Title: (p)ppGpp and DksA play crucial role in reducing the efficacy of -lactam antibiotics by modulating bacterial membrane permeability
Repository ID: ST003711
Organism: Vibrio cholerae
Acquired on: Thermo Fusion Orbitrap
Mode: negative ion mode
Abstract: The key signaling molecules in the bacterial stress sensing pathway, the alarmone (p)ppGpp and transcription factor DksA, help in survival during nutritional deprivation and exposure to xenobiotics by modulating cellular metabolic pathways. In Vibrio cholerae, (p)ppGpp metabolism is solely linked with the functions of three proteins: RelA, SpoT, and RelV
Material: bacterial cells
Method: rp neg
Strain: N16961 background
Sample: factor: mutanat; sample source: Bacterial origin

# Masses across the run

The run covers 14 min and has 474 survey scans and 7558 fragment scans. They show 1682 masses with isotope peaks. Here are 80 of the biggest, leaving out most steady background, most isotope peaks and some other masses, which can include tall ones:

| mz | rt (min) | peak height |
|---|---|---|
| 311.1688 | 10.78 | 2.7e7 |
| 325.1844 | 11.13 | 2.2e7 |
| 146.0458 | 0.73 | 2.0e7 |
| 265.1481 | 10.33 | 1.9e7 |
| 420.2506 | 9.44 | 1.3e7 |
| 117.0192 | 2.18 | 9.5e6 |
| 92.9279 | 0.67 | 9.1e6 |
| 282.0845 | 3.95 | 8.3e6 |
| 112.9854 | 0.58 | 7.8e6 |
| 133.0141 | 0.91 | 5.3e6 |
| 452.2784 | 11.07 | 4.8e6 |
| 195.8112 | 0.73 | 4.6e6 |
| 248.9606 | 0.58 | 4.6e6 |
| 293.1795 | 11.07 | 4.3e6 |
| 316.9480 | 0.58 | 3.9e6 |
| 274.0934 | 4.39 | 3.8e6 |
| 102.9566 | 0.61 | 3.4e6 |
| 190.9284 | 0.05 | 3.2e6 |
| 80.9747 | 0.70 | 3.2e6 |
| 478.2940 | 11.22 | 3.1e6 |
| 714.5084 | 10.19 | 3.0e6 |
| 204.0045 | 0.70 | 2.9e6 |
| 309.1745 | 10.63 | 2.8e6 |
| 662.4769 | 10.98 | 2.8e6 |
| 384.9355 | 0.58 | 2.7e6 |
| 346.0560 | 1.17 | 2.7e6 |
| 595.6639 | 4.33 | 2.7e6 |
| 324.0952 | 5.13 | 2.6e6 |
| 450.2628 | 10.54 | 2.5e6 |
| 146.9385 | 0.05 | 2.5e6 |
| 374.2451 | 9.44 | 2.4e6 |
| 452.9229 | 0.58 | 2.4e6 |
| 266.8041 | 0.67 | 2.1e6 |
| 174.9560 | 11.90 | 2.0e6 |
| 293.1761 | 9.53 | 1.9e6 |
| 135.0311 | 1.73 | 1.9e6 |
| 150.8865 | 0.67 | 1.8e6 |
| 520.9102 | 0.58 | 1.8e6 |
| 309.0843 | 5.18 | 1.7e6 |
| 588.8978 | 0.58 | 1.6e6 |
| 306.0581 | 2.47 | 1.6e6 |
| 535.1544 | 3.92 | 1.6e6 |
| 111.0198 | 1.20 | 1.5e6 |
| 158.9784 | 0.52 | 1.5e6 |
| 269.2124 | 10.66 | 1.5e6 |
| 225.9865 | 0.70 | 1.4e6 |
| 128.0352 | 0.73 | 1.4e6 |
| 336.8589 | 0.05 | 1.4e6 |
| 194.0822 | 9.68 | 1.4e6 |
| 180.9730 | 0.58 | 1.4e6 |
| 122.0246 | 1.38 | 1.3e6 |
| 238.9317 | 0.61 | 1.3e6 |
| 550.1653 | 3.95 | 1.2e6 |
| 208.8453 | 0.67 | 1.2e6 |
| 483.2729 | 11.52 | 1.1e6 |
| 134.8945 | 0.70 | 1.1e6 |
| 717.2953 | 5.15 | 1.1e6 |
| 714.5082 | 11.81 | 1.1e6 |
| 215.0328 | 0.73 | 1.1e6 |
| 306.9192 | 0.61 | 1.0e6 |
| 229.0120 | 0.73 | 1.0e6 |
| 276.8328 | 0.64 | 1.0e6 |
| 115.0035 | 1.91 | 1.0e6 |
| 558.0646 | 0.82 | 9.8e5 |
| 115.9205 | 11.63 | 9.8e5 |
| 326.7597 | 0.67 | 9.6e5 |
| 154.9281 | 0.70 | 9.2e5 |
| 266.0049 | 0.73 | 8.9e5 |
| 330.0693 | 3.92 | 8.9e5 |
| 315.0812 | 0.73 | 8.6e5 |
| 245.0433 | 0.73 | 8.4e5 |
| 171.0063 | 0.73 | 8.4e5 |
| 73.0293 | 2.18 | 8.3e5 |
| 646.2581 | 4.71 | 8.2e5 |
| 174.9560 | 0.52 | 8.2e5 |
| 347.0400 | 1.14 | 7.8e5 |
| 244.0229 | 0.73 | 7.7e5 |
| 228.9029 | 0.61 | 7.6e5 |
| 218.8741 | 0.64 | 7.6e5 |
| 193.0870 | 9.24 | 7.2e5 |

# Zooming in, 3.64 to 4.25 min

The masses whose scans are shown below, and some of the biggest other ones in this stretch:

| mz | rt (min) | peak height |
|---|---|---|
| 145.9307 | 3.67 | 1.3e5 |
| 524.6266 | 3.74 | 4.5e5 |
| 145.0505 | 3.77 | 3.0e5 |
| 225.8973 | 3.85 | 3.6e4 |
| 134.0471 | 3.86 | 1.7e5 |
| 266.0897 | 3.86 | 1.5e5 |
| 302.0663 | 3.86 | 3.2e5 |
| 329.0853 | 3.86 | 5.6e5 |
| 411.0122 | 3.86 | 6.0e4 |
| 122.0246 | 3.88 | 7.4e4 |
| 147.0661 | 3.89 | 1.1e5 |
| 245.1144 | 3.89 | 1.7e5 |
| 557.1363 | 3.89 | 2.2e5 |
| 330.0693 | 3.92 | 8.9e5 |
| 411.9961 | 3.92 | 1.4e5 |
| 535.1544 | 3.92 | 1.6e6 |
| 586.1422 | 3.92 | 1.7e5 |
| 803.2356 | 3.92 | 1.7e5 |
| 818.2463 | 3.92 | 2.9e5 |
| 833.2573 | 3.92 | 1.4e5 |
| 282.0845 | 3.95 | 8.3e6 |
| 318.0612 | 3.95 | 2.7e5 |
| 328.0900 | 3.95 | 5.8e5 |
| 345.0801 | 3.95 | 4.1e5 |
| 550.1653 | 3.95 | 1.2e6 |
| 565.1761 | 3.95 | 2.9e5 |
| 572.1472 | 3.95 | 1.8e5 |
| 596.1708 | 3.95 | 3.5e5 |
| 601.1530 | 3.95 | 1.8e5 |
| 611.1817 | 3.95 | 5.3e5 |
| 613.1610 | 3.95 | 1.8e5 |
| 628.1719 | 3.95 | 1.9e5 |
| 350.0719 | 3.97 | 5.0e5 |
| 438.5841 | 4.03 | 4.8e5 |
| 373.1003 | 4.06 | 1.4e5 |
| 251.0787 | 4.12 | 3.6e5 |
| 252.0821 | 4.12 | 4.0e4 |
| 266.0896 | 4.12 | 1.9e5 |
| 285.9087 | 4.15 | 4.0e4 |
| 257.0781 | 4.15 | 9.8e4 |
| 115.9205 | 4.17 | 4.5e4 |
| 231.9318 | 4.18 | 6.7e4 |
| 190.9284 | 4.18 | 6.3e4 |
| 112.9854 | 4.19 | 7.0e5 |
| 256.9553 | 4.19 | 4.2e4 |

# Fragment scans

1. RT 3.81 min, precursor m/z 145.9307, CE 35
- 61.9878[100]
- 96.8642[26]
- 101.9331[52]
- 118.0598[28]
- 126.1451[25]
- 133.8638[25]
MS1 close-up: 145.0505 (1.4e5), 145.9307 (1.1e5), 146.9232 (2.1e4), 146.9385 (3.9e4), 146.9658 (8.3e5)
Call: Reads as inorganic or metal-containing ion.

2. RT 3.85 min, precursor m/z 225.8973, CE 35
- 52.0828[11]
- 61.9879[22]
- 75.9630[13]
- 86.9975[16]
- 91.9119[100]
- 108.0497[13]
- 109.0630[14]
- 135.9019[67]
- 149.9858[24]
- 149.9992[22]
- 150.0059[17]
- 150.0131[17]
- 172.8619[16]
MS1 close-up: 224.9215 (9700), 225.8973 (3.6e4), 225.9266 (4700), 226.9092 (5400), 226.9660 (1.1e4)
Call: Reads as inorganic or metal-containing ion. A better scan would help confirm this.

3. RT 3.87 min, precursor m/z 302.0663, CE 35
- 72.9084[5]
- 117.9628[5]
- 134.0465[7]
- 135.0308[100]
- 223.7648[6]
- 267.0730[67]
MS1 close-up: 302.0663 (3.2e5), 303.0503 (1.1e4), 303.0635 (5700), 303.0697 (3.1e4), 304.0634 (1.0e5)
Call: Ion C10H13ClN5O4-, likely [M+Cl]- of C10H13N5O4; structure open. Another ion of the same compound would help confirm this.

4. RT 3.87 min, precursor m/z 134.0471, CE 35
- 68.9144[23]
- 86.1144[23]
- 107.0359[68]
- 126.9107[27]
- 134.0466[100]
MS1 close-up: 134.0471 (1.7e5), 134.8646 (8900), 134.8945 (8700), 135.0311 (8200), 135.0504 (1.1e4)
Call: Precursor loses HCN to 107.0359. Ion formula probably C5H4N5-.

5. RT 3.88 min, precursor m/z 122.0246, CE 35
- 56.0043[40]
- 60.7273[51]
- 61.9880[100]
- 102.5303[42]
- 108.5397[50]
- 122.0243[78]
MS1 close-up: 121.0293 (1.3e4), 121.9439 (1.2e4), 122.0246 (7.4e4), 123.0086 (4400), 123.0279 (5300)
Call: Composition C6H4NO2-; not identified further. A better scan would help confirm this. Some main peaks are unassigned, so the spectrum may be mixed.

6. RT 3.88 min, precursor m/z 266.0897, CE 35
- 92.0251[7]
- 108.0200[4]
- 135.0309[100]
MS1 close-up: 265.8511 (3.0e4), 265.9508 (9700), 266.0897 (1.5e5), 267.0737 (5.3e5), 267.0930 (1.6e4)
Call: Appears at about the same time as scan 3, and together they fit one molecule, C10H13N5O4, as [M+Cl]- there and [M-H]- here. That would make the ion C10H12N5O4-.

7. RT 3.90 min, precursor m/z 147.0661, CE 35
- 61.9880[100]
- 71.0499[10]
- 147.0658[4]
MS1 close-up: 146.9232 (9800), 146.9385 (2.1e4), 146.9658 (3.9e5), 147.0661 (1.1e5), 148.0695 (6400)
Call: Composition C6H11O4-; not identified further. Some main peaks are unassigned, so the spectrum may be mixed. The spectrum may be mixed.

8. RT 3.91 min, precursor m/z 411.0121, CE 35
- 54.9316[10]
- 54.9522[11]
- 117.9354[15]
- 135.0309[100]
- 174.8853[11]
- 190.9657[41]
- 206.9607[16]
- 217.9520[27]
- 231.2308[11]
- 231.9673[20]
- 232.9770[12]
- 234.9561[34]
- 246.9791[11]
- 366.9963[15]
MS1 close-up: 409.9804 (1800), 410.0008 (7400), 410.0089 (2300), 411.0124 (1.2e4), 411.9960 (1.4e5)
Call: Reads as inorganic or metal-containing ion.

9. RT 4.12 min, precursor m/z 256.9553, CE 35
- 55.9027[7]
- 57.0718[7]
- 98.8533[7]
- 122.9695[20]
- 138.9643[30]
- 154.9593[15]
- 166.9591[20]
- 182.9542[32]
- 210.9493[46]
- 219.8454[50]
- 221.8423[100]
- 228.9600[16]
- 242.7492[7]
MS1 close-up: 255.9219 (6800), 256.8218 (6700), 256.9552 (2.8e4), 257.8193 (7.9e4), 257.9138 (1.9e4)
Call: Reads as inorganic or metal-containing ion.

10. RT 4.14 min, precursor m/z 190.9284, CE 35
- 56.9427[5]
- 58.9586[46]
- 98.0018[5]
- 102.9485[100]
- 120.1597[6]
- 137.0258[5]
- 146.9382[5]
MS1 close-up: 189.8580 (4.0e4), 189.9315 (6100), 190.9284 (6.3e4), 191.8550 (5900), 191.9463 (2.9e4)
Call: Reads as inorganic or metal-containing ion.

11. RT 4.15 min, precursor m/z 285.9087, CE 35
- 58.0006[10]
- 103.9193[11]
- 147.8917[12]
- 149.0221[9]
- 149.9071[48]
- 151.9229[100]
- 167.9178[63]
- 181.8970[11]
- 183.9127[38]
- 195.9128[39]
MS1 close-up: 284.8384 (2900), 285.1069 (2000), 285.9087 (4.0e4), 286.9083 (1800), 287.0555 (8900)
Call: Reads as inorganic or metal-containing ion.

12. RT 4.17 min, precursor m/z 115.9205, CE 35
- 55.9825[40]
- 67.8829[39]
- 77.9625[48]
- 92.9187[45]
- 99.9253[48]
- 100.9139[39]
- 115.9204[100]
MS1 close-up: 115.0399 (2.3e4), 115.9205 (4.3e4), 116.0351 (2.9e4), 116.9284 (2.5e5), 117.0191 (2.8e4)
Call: Reads as inorganic or metal-containing ion.

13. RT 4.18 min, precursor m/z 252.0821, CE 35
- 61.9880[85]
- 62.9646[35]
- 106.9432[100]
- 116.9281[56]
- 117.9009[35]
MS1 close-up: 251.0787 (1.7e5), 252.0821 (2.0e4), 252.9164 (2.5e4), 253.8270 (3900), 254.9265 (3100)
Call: Composition C10H11N4O4-; not identified further. What was isolated is the M+1 isotope of that ion.

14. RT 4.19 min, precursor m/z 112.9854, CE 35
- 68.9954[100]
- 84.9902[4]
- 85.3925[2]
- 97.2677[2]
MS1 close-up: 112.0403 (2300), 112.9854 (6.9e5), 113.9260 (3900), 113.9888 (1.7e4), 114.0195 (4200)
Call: Precursor loses CO2 to 68.9954. [M-H]- of C2HF3O2, probably Trifluoroacetic acid, O=C(O)C(F)(F)F. Class: Carboxylic acids and derivatives.
Ranked candidates for C2HF3O2 [M-H]-: Trifluoroacetic acid, O=C(O)C(F)(F)F 0.81 | none of these 0.19

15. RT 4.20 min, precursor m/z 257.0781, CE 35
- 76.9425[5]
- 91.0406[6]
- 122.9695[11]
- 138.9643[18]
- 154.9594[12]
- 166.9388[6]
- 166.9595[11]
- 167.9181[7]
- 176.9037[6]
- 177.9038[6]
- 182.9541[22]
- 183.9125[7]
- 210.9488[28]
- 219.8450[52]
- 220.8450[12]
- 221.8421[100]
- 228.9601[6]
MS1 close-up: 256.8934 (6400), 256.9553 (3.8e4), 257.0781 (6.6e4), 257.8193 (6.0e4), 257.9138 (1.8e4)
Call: Reads as inorganic or metal-containing ion. The spectrum may be mixed.

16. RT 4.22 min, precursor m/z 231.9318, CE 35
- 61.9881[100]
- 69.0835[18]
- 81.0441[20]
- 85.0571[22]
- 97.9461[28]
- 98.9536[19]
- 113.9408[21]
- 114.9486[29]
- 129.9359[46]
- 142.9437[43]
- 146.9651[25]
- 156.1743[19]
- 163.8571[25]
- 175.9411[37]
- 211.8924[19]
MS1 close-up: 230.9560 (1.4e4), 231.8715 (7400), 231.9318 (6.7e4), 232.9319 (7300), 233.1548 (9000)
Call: Reads as inorganic or metal-containing ion.

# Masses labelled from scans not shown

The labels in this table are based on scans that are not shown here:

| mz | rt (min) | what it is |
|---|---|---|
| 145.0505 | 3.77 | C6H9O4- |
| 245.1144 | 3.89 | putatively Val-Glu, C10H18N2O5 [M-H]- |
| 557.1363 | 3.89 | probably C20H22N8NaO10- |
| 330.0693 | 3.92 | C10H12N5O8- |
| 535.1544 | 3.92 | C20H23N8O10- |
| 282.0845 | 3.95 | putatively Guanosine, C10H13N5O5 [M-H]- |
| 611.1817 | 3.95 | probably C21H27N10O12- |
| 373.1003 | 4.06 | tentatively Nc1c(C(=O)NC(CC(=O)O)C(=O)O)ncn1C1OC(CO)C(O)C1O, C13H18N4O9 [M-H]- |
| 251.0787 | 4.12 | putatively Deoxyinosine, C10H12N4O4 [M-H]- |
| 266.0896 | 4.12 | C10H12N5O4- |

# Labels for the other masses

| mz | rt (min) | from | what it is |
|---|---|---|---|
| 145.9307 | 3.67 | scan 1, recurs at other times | probably an inorganic or metal-containing ion (perhaps background, or a peak's tail) |
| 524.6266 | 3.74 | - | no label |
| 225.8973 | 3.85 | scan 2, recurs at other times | probably an inorganic or metal-containing ion (perhaps background, or a peak's tail) |
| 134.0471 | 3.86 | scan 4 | tentatively C5H4N5- |
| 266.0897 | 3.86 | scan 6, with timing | probably [M-H]- of the molecule that gives 302.0663 (C10H13N5O4) |
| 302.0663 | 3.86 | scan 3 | probably C10H13N5O4 [M+Cl]- |
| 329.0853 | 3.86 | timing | probably [M+NO3]- of the molecule that gives 302.0663 (C10H13N5O4) |
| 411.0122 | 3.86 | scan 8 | probably an inorganic or metal-containing ion |
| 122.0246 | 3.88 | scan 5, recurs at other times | probably C6H4NO2- (the spectrum may be mixed) (perhaps background, or a peak's tail) |
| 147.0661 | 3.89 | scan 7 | probably C6H11O4- (the spectrum may be mixed) |
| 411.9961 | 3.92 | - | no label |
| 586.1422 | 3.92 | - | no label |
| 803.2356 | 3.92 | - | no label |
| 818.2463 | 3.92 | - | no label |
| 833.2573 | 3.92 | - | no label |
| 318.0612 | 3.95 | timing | probably [M+Cl]- of the molecule that gives 282.0845 (putatively Guanosine) |
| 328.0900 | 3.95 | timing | probably [M+HCOO]- of the molecule that gives 282.0845 (putatively Guanosine) |
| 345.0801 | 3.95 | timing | probably [M+NO3]- of the molecule that gives 282.0845 (putatively Guanosine) |
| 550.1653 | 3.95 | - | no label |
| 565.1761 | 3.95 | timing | probably [2M-H]- of the molecule that gives 282.0845 (putatively Guanosine) |
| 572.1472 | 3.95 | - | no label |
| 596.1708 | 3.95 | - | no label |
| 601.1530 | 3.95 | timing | probably [M+Cl]- of the molecule that gives 611.1817 (C20H26N10O10) |
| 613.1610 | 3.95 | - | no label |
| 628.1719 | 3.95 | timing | probably [M+NO3]- of the molecule that gives 611.1817 (C20H26N10O10) |
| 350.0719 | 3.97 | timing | probably [M-H+HCOONa]- of the molecule that gives 282.0845 (putatively Guanosine) |
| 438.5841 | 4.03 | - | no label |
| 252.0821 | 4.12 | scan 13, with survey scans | probably an isotope peak of 251.0787 |
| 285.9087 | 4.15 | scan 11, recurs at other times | probably an inorganic or metal-containing ion (perhaps background, or a peak's tail) |
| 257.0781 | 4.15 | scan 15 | probably an inorganic or metal-containing ion |
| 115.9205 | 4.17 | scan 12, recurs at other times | probably an inorganic or metal-containing ion (perhaps background, or a peak's tail) |
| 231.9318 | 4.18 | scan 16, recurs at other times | probably an inorganic or metal-containing ion (perhaps background, or a peak's tail) |
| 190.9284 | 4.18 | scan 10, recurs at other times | probably an inorganic or metal-containing ion (perhaps background, or a peak's tail) |
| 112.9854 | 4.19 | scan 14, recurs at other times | likely Trifluoroacetic acid, C2HF3O2 [M-H]-, usually a lab contaminant (perhaps background, or a peak's tail) |
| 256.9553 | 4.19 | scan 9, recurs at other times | probably an inorganic or metal-containing ion (perhaps background, or a peak's tail) |

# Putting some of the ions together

- At 3.86 min, 3 masses probably come from one molecule, C10H13N5O4: 302.0663 [M+Cl]-, 266.0897 [M-H]- and 329.0853 [M+NO3]-.
- At 3.95 min, 6 masses probably come from one molecule, putatively Guanosine (C10H13N5O5): 282.0845 [M-H]-, 328.0900 [M+HCOO]-, 318.0612 [M+Cl]-, 345.0801 [M+NO3]-, 350.0719 [M-H+HCOONa]- and 565.1761 [2M-H]-.
- At 3.95 min, 3 masses probably come from one molecule, C20H26N10O10: 611.1817 [M+HCOO]-, 601.1530 [M+Cl]- and 628.1719 [M+NO3]-.